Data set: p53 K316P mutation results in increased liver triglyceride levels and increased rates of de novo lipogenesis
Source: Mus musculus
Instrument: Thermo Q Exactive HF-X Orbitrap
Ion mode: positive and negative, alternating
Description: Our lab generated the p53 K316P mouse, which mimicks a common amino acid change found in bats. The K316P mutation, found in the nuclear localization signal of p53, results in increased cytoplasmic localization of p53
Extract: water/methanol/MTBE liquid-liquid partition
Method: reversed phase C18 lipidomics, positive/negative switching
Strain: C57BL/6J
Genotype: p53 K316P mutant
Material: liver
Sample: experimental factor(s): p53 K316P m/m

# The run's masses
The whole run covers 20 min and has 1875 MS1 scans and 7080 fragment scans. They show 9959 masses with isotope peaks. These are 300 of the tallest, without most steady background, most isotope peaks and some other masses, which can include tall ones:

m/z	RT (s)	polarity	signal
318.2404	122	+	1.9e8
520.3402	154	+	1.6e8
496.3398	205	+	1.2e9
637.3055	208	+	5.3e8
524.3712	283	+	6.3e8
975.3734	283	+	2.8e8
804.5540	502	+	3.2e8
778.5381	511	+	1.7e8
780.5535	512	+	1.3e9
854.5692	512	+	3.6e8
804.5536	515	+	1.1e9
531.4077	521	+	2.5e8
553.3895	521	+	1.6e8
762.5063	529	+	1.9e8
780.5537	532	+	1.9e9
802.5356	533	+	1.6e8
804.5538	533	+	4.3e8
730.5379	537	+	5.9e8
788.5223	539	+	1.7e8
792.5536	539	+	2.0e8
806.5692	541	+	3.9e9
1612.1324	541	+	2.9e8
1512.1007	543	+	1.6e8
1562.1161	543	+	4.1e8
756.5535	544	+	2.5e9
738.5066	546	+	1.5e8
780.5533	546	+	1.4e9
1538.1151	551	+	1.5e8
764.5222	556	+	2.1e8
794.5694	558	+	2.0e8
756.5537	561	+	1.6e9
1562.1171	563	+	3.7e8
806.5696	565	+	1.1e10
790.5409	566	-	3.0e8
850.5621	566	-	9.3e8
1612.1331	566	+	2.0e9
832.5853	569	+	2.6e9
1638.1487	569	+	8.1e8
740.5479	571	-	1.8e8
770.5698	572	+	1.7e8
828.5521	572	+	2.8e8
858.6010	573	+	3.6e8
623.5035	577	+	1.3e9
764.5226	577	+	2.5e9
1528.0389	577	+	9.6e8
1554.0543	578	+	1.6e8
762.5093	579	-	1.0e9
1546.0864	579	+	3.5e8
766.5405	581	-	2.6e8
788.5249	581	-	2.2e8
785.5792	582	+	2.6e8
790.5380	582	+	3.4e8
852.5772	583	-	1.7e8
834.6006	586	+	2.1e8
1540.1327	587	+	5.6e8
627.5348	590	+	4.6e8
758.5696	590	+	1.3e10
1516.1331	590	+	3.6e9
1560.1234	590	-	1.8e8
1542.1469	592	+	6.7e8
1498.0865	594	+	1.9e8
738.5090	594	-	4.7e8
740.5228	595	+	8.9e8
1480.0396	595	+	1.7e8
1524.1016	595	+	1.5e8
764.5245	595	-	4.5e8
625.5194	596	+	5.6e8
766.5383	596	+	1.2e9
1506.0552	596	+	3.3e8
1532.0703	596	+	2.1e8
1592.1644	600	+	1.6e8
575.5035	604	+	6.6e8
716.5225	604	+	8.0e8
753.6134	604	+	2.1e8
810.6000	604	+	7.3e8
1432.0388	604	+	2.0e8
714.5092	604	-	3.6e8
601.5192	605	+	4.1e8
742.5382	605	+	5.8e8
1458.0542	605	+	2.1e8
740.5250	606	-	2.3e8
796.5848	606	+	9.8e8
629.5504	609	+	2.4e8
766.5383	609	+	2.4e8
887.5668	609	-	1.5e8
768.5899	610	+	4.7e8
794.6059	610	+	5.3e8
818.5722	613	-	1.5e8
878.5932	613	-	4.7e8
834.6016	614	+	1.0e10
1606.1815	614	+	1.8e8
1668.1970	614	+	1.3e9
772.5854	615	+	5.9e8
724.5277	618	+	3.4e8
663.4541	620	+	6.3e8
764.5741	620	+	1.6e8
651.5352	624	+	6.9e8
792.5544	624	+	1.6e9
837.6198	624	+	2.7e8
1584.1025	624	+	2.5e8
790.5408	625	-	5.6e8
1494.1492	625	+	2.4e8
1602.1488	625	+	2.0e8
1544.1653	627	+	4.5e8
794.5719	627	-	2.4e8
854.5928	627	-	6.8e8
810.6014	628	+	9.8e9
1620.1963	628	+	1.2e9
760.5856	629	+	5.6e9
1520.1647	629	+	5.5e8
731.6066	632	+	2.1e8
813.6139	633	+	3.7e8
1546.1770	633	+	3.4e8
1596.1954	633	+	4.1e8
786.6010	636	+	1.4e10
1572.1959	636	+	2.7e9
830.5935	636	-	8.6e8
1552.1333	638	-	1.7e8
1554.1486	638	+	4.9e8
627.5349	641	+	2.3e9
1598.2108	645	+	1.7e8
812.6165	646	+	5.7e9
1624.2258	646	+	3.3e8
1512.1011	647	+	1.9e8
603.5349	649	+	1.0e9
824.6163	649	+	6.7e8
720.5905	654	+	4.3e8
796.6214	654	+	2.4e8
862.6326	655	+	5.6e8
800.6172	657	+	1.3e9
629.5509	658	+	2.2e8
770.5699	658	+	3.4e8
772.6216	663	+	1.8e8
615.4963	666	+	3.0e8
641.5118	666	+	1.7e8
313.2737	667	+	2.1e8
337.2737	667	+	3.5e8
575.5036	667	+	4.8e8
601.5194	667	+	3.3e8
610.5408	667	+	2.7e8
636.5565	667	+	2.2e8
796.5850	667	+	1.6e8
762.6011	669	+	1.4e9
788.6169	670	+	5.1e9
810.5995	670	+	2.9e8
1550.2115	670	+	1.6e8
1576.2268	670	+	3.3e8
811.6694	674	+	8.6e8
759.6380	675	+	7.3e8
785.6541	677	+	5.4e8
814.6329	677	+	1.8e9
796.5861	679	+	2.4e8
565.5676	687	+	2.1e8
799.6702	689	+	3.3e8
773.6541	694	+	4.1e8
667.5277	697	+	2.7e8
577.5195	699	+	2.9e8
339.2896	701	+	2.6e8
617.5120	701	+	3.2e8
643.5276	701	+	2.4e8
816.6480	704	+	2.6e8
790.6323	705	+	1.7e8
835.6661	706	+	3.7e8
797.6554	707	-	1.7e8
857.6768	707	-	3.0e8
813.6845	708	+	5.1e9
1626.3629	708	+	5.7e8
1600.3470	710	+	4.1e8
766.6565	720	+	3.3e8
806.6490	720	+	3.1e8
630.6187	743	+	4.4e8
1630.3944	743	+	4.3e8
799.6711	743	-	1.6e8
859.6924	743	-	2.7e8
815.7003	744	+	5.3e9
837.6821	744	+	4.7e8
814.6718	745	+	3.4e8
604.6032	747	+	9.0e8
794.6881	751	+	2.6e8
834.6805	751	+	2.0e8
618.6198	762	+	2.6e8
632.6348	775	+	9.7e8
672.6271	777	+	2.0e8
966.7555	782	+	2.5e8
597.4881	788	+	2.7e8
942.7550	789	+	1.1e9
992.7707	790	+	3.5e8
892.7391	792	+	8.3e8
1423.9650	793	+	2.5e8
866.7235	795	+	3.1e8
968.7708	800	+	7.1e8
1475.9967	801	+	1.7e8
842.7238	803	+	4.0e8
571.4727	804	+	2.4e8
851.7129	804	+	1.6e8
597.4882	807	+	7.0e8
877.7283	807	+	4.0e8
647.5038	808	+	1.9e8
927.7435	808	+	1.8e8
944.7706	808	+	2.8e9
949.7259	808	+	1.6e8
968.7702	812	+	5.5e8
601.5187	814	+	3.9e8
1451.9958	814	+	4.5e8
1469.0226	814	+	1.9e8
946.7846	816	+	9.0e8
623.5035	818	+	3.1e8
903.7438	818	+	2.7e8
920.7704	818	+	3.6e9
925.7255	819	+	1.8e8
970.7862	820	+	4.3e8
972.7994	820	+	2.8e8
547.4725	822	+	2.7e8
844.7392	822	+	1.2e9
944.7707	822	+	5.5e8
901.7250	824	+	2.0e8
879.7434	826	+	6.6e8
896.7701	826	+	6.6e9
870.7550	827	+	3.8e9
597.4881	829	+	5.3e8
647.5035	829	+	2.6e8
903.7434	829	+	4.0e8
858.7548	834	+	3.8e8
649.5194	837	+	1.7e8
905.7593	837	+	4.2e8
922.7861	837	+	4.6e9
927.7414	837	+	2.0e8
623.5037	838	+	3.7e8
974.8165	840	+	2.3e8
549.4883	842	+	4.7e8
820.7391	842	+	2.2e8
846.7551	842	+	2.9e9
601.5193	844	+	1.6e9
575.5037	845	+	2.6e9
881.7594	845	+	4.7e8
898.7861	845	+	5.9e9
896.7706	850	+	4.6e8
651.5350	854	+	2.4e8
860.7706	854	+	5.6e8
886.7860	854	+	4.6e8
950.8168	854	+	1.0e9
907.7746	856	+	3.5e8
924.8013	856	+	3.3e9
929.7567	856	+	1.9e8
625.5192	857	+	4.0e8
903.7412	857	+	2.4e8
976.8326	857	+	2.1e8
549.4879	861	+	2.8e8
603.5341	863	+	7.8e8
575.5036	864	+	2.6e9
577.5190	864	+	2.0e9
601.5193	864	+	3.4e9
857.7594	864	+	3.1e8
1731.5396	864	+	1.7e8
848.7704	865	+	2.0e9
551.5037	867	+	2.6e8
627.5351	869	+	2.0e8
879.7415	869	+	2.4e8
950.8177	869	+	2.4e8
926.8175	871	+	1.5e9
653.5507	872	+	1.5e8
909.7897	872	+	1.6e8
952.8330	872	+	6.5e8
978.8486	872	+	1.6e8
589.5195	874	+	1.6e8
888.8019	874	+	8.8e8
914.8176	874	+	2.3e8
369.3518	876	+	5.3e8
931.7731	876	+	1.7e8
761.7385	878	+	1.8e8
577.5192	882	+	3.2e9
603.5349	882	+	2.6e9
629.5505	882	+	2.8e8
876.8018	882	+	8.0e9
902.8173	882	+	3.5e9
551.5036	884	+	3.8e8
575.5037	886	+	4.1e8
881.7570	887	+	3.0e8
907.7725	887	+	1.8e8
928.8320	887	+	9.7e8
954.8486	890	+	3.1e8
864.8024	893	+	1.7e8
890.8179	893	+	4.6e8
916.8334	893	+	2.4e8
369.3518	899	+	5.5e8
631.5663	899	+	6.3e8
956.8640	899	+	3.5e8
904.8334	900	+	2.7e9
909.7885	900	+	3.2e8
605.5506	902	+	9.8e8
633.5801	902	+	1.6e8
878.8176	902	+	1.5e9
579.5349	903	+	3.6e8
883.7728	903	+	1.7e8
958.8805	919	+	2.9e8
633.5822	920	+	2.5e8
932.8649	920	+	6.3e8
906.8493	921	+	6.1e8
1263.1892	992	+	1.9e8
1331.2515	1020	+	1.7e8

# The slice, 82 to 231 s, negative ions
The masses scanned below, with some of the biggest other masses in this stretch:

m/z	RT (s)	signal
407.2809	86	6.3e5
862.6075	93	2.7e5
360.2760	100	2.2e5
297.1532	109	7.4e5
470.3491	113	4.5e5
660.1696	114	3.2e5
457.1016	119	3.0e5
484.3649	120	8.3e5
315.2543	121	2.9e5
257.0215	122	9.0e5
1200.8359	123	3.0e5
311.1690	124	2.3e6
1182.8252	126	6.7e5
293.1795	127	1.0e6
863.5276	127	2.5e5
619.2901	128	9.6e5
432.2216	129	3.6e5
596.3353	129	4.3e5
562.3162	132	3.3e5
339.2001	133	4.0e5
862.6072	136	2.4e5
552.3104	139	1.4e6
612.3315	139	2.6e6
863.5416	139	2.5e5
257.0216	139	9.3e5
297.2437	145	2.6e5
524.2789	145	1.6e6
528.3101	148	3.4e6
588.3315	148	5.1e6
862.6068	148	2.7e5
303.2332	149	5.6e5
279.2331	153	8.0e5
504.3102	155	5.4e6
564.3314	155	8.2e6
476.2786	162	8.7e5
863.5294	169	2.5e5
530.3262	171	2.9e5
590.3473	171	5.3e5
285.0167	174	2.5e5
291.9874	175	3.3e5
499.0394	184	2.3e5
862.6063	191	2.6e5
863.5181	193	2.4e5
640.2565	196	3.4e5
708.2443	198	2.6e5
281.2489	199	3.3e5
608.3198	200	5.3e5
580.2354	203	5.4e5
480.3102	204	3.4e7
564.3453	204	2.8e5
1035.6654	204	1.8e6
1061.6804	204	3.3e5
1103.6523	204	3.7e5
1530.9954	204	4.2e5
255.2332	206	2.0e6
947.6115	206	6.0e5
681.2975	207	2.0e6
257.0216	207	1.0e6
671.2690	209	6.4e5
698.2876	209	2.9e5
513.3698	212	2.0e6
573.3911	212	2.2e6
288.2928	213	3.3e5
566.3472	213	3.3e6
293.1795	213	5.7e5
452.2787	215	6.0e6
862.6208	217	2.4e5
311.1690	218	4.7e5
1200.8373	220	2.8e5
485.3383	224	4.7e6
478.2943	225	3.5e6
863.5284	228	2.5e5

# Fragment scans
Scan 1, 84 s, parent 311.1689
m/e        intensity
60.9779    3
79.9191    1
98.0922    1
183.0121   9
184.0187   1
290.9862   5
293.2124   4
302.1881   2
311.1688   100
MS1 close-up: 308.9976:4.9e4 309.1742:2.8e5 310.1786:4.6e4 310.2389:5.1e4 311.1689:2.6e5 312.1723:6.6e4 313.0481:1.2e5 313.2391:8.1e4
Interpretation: C17H27O3S-; most likely C17H28O3S as [M-H]-. No structure assigned.

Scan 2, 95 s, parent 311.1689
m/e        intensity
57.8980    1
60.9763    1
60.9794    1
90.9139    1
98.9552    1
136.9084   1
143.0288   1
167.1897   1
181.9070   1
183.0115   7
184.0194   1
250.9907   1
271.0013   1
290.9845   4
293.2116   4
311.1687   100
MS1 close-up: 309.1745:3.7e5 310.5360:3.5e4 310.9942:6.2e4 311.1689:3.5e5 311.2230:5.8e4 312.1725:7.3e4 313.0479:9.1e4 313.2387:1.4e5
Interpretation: C17H27O3S-; most likely C17H28O3S as [M-H]-. No structure assigned.

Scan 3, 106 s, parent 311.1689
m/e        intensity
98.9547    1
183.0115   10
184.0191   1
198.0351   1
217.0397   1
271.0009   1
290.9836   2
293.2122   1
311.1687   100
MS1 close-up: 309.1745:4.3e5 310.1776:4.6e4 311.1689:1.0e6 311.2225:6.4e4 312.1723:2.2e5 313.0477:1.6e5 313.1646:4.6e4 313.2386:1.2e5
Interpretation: C17H27O3S-; most likely C17H28O3S as [M-H]-. No structure assigned.

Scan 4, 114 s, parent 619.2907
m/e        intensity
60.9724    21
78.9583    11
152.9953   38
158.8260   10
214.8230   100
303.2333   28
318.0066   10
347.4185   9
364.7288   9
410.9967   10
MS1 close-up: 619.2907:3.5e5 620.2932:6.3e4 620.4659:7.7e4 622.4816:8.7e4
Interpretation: Ion formula probably C29H48O12P-. Much of the strong signal is not assigned to this ion.

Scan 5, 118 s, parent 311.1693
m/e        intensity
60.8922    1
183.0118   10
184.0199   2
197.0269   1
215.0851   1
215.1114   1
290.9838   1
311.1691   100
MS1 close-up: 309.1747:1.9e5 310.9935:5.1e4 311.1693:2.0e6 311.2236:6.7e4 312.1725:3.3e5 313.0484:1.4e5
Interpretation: Composition C17H27O3S-; not identified further. A better scan would help confirm this.

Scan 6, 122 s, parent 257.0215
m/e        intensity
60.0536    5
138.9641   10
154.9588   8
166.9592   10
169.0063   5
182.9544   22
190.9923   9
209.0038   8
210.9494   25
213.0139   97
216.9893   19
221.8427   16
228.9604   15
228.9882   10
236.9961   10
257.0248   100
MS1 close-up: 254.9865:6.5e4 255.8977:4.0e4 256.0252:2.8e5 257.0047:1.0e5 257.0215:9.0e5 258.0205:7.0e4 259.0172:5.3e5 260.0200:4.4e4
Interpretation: Likely nickel adduct ion: NiC6H16N2O3Cl-. Estimated probability 0.73.

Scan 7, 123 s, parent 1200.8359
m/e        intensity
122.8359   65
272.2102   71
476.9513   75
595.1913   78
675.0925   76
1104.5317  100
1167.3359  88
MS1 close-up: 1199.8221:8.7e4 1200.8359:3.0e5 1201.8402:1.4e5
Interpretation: Ion formula probably C62H110N11O12-. Much of the strong signal is not assigned to this ion.

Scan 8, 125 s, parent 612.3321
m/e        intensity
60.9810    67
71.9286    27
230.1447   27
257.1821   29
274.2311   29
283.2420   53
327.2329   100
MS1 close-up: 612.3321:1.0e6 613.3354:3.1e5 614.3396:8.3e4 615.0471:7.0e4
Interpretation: Likely the lipid LPC 22:6 (C30H50NO7P, [M+HCOO]-).

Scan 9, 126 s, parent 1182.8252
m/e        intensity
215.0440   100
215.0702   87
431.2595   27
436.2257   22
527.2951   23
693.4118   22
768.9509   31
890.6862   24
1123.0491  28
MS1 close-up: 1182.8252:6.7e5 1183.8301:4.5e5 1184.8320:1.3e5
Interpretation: Ion formula probably C62H108N11O11-. Another ion of the same compound would help confirm this. Estimated probability 0.71.
Assigned peaks: 215.0702 C9H7N6O-

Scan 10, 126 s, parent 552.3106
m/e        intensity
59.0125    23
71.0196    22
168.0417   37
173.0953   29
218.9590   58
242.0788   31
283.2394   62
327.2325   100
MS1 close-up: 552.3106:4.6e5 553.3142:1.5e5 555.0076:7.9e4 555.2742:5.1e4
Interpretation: Ion formula probably C29H47NO7P-. Another ion of the same compound would help confirm this.

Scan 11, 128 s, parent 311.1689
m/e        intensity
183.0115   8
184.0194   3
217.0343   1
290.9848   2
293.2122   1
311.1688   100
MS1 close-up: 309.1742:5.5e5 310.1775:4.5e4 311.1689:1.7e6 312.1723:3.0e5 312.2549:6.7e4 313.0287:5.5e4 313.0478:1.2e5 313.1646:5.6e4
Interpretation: Ion formula probably C17H27O3S-.

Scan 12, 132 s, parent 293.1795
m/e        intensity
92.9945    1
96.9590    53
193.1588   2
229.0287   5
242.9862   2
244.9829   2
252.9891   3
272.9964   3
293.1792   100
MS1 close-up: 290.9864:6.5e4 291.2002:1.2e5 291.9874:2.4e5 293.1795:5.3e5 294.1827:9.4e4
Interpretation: C14H29O4S-; most likely C14H30O4S as [M-H]-. No structure assigned.

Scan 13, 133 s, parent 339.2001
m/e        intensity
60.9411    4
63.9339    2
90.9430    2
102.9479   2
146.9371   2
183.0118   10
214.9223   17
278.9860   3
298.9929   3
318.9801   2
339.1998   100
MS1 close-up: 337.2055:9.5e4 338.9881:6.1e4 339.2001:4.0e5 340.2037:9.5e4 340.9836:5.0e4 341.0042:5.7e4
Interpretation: Ion formula probably C19H31O3S-. A better scan would help confirm this.

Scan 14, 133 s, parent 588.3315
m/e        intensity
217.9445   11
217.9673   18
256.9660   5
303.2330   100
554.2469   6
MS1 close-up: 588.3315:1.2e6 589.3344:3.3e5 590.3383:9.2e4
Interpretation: Likely the lipid LPC 20:4 (C28H50NO7P, [M+HCOO]-). Estimated probability 0.80.
Assigned peaks: 303.2330 C20H31O2-

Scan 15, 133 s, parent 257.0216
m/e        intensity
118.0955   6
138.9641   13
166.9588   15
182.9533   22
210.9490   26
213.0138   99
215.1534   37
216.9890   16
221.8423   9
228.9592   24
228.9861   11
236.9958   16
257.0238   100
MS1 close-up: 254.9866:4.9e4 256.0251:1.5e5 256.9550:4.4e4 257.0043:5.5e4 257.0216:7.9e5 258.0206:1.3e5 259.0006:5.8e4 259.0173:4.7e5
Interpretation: Likely nickel adduct ion: NiC6H16N2O3Cl-. Estimated probability 0.73.

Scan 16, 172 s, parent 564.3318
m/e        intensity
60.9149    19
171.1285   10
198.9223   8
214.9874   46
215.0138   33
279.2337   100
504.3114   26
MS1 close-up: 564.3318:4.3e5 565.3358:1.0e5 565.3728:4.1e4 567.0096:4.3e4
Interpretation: lysophosphatidylcholine; LPC 18:2; C26H50NO7P; [M+HCOO]-.
Assigned peaks: 279.2337 C18H31O2-; 504.3114 C25H47NO7P- (loss of C2H4O2)

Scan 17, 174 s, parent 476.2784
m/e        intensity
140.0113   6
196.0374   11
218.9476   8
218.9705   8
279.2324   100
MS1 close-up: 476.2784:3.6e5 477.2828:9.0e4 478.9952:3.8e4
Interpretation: lysophosphatidylethanolamine; LPE 18:2; C23H44NO7P; [M-H]-.
Assigned peaks: 218.9705 C6H4O7P-

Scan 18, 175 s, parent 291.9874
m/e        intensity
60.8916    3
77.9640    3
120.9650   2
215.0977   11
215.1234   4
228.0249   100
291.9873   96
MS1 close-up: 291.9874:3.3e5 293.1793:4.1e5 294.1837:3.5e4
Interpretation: Ion formula probably C8H4F6NO2S-. A better scan would help confirm this.

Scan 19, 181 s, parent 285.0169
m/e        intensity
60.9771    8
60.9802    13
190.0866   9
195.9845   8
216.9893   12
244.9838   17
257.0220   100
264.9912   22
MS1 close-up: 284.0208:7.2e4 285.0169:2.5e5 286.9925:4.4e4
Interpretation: Ranked ion formulas (unconfirmed): C11H10O7P- 0.86. Top candidate: [M-H]- of C11H11O7P. Neutral losses: CO to 257.0220.

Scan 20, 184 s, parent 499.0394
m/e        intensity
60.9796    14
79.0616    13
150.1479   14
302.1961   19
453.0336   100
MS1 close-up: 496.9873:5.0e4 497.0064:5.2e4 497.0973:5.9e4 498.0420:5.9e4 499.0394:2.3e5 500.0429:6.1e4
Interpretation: Ranked ion formulas (unconfirmed): C19H15O16- 0.16. Neutral losses: CH2O2 to 453.0336.

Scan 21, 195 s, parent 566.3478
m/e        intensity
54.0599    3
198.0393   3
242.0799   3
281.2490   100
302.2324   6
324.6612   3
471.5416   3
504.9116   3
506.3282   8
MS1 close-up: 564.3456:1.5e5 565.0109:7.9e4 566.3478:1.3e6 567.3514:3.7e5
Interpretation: [M+HCOO]- of LPC 18:1, C26H52NO7P (rule-based lipid annotation).
Assigned peaks: 281.2490 C18H33O2-; 506.3282 C25H49NO7P- (loss of C2H4O2)

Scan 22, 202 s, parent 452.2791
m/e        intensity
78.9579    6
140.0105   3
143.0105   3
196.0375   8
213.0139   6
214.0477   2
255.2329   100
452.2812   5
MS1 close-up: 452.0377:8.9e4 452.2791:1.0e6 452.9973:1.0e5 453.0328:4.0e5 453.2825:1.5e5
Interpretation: Fragments are those of a lysophosphatidylethanolamine. Mass fits LPE 16:0, C21H44NO7P, as [M-H]-.
Assigned peaks: 255.2329 C16H31O2- (loss of C5H12NO5P); 452.2812 C21H43NO7P- precursor

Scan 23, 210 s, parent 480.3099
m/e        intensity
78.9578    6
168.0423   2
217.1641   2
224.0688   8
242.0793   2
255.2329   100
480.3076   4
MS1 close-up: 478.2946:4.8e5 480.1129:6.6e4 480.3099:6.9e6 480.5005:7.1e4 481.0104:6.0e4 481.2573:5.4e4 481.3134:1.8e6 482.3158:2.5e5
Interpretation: C23H47NO7P-; most likely C23H48NO7P as [M-H]-. No structure assigned. Estimated probability 0.99. Class: Glycerophospholipids.
Assigned peaks: 255.2329 C16H31O2-; 480.3076 C23H47NO7P- precursor

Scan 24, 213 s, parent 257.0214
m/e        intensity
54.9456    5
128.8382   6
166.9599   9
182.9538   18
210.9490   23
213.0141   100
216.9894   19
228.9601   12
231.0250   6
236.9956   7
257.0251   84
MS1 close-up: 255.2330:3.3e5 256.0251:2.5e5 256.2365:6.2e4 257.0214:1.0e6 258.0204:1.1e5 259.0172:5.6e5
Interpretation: Likely nickel adduct ion: NiC6H16N2O3Cl-. Estimated probability 0.73.

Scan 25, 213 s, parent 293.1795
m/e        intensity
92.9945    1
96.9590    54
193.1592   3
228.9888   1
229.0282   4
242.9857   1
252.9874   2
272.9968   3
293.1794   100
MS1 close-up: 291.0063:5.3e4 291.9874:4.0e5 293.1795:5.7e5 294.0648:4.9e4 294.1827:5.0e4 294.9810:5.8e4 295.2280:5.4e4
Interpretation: C14H29O4S-; most likely C14H30O4S as [M-H]-. No structure assigned.

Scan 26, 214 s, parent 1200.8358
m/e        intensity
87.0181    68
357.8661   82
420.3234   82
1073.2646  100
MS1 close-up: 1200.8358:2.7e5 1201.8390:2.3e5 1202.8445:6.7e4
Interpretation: Ion formula probably C62H110N11O12-. Much of the strong signal is not assigned to this ion.

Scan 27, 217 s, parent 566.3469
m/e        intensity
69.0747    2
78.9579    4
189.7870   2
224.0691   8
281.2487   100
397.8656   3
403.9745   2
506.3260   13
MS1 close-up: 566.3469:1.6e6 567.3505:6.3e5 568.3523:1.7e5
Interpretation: Lipid: LPC 18:1 (C26H52NO7P, [M+HCOO]-).
Assigned peaks: 224.0691 C7H15NO5P-; 281.2487 C18H33O2-; 506.3260 C25H49NO7P- (loss of C2H4O2)

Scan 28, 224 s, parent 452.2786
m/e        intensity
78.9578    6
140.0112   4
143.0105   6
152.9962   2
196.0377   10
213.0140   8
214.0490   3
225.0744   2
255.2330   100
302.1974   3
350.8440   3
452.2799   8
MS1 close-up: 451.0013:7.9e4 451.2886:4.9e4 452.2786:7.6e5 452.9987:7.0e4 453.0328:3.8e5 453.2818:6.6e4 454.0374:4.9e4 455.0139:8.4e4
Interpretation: [M-H]- of LPE 16:0, C21H44NO7P (rule-based lipid annotation).
Assigned peaks: 255.2330 C16H31O2- (loss of C5H12NO5P); 452.2799 C21H43NO7P- precursor

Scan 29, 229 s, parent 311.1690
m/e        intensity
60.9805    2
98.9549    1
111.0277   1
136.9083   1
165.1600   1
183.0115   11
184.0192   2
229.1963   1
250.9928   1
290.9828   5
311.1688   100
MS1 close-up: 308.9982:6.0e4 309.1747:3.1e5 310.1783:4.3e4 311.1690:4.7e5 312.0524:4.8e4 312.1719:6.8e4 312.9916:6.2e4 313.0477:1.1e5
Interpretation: C17H27O3S-; most likely C17H28O3S as [M-H]-. No structure assigned.

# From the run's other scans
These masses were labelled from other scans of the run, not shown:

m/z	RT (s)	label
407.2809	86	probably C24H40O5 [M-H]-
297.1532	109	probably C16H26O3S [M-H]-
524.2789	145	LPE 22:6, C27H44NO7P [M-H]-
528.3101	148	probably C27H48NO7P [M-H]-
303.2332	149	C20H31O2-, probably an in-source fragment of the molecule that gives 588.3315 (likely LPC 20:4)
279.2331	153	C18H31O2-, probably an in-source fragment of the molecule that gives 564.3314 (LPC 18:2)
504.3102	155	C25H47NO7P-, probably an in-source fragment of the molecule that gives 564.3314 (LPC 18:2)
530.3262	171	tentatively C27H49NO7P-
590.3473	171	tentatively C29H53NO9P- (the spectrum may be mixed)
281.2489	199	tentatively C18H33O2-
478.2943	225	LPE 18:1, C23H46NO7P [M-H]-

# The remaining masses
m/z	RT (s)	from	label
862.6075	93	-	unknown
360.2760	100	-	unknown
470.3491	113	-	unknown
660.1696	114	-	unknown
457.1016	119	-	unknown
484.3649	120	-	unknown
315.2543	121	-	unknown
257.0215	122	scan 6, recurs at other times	probably a nickel adduct ion (perhaps background, or a peak's tail)
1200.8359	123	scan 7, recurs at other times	tentatively C62H110N11O12- (the spectrum may be mixed) (perhaps background, or a peak's tail)
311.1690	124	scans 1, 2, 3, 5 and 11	probably C17H28O3S [M-H]-
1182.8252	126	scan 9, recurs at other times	tentatively C62H108N11O11- (perhaps background, or a peak's tail)
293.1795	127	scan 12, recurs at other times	probably C14H30O4S [M-H]- (perhaps background, or a peak's tail)
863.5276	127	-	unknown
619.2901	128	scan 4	tentatively C29H48O12P- (the spectrum may be mixed)
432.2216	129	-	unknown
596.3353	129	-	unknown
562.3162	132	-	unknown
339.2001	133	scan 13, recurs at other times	tentatively C19H31O3S- (perhaps background, or a peak's tail)
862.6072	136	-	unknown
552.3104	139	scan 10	tentatively C29H47NO7P-
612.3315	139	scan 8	likely LPC 22:6, C30H50NO7P [M+HCOO]-
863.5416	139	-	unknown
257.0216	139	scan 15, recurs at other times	probably a nickel adduct ion (perhaps background, or a peak's tail)
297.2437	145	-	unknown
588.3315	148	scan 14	likely LPC 20:4, C28H50NO7P [M+HCOO]-
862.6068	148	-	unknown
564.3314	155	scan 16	LPC 18:2, C26H50NO7P [M+HCOO]-
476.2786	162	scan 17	LPE 18:2, C23H44NO7P [M-H]-
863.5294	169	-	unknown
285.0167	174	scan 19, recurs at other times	unknown (perhaps background, or a peak's tail)
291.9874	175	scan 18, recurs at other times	tentatively C8H4F6NO2S- (perhaps background, or a peak's tail)
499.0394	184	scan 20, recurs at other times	unknown (perhaps background, or a peak's tail)
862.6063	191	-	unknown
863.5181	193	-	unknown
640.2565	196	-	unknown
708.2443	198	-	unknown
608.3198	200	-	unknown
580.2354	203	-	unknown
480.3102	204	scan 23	probably C23H48NO7P [M-H]-
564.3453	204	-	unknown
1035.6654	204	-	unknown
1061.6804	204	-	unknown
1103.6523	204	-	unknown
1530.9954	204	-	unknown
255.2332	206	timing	probably an in-source fragment of the molecule that gives 480.3102 (C23H48NO7P)
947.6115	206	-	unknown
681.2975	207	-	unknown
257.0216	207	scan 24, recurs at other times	probably a nickel adduct ion (perhaps background, or a peak's tail)
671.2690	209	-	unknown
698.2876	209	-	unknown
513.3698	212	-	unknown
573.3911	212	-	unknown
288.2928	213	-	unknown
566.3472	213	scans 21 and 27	LPC 18:1, C26H52NO7P [M+HCOO]-
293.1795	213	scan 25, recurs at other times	probably C14H30O4S [M-H]- (perhaps background, or a peak's tail)
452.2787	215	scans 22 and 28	LPE 16:0, C21H44NO7P [M-H]-
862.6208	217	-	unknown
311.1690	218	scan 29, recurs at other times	probably C17H28O3S [M-H]- (perhaps background, or a peak's tail)
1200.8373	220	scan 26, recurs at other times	tentatively C62H110N11O12- (the spectrum may be mixed) (perhaps background, or a peak's tail)
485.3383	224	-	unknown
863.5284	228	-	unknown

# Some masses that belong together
- At 148 s, 2 masses probably come from one molecule, likely LPC 20:4 (C28H50NO7P): 588.3315 [M+HCOO]- and 303.2332 fragment.
- At 155 s, 3 masses probably come from one molecule, LPC 18:2 (C26H50NO7P): 564.3314 [M+HCOO]-, 279.2331 fragment and 504.3102 fragment.
- At 204 s, 2 masses probably come from one molecule, C23H48NO7P: 480.3102 [M-H]- and 255.2332 fragment.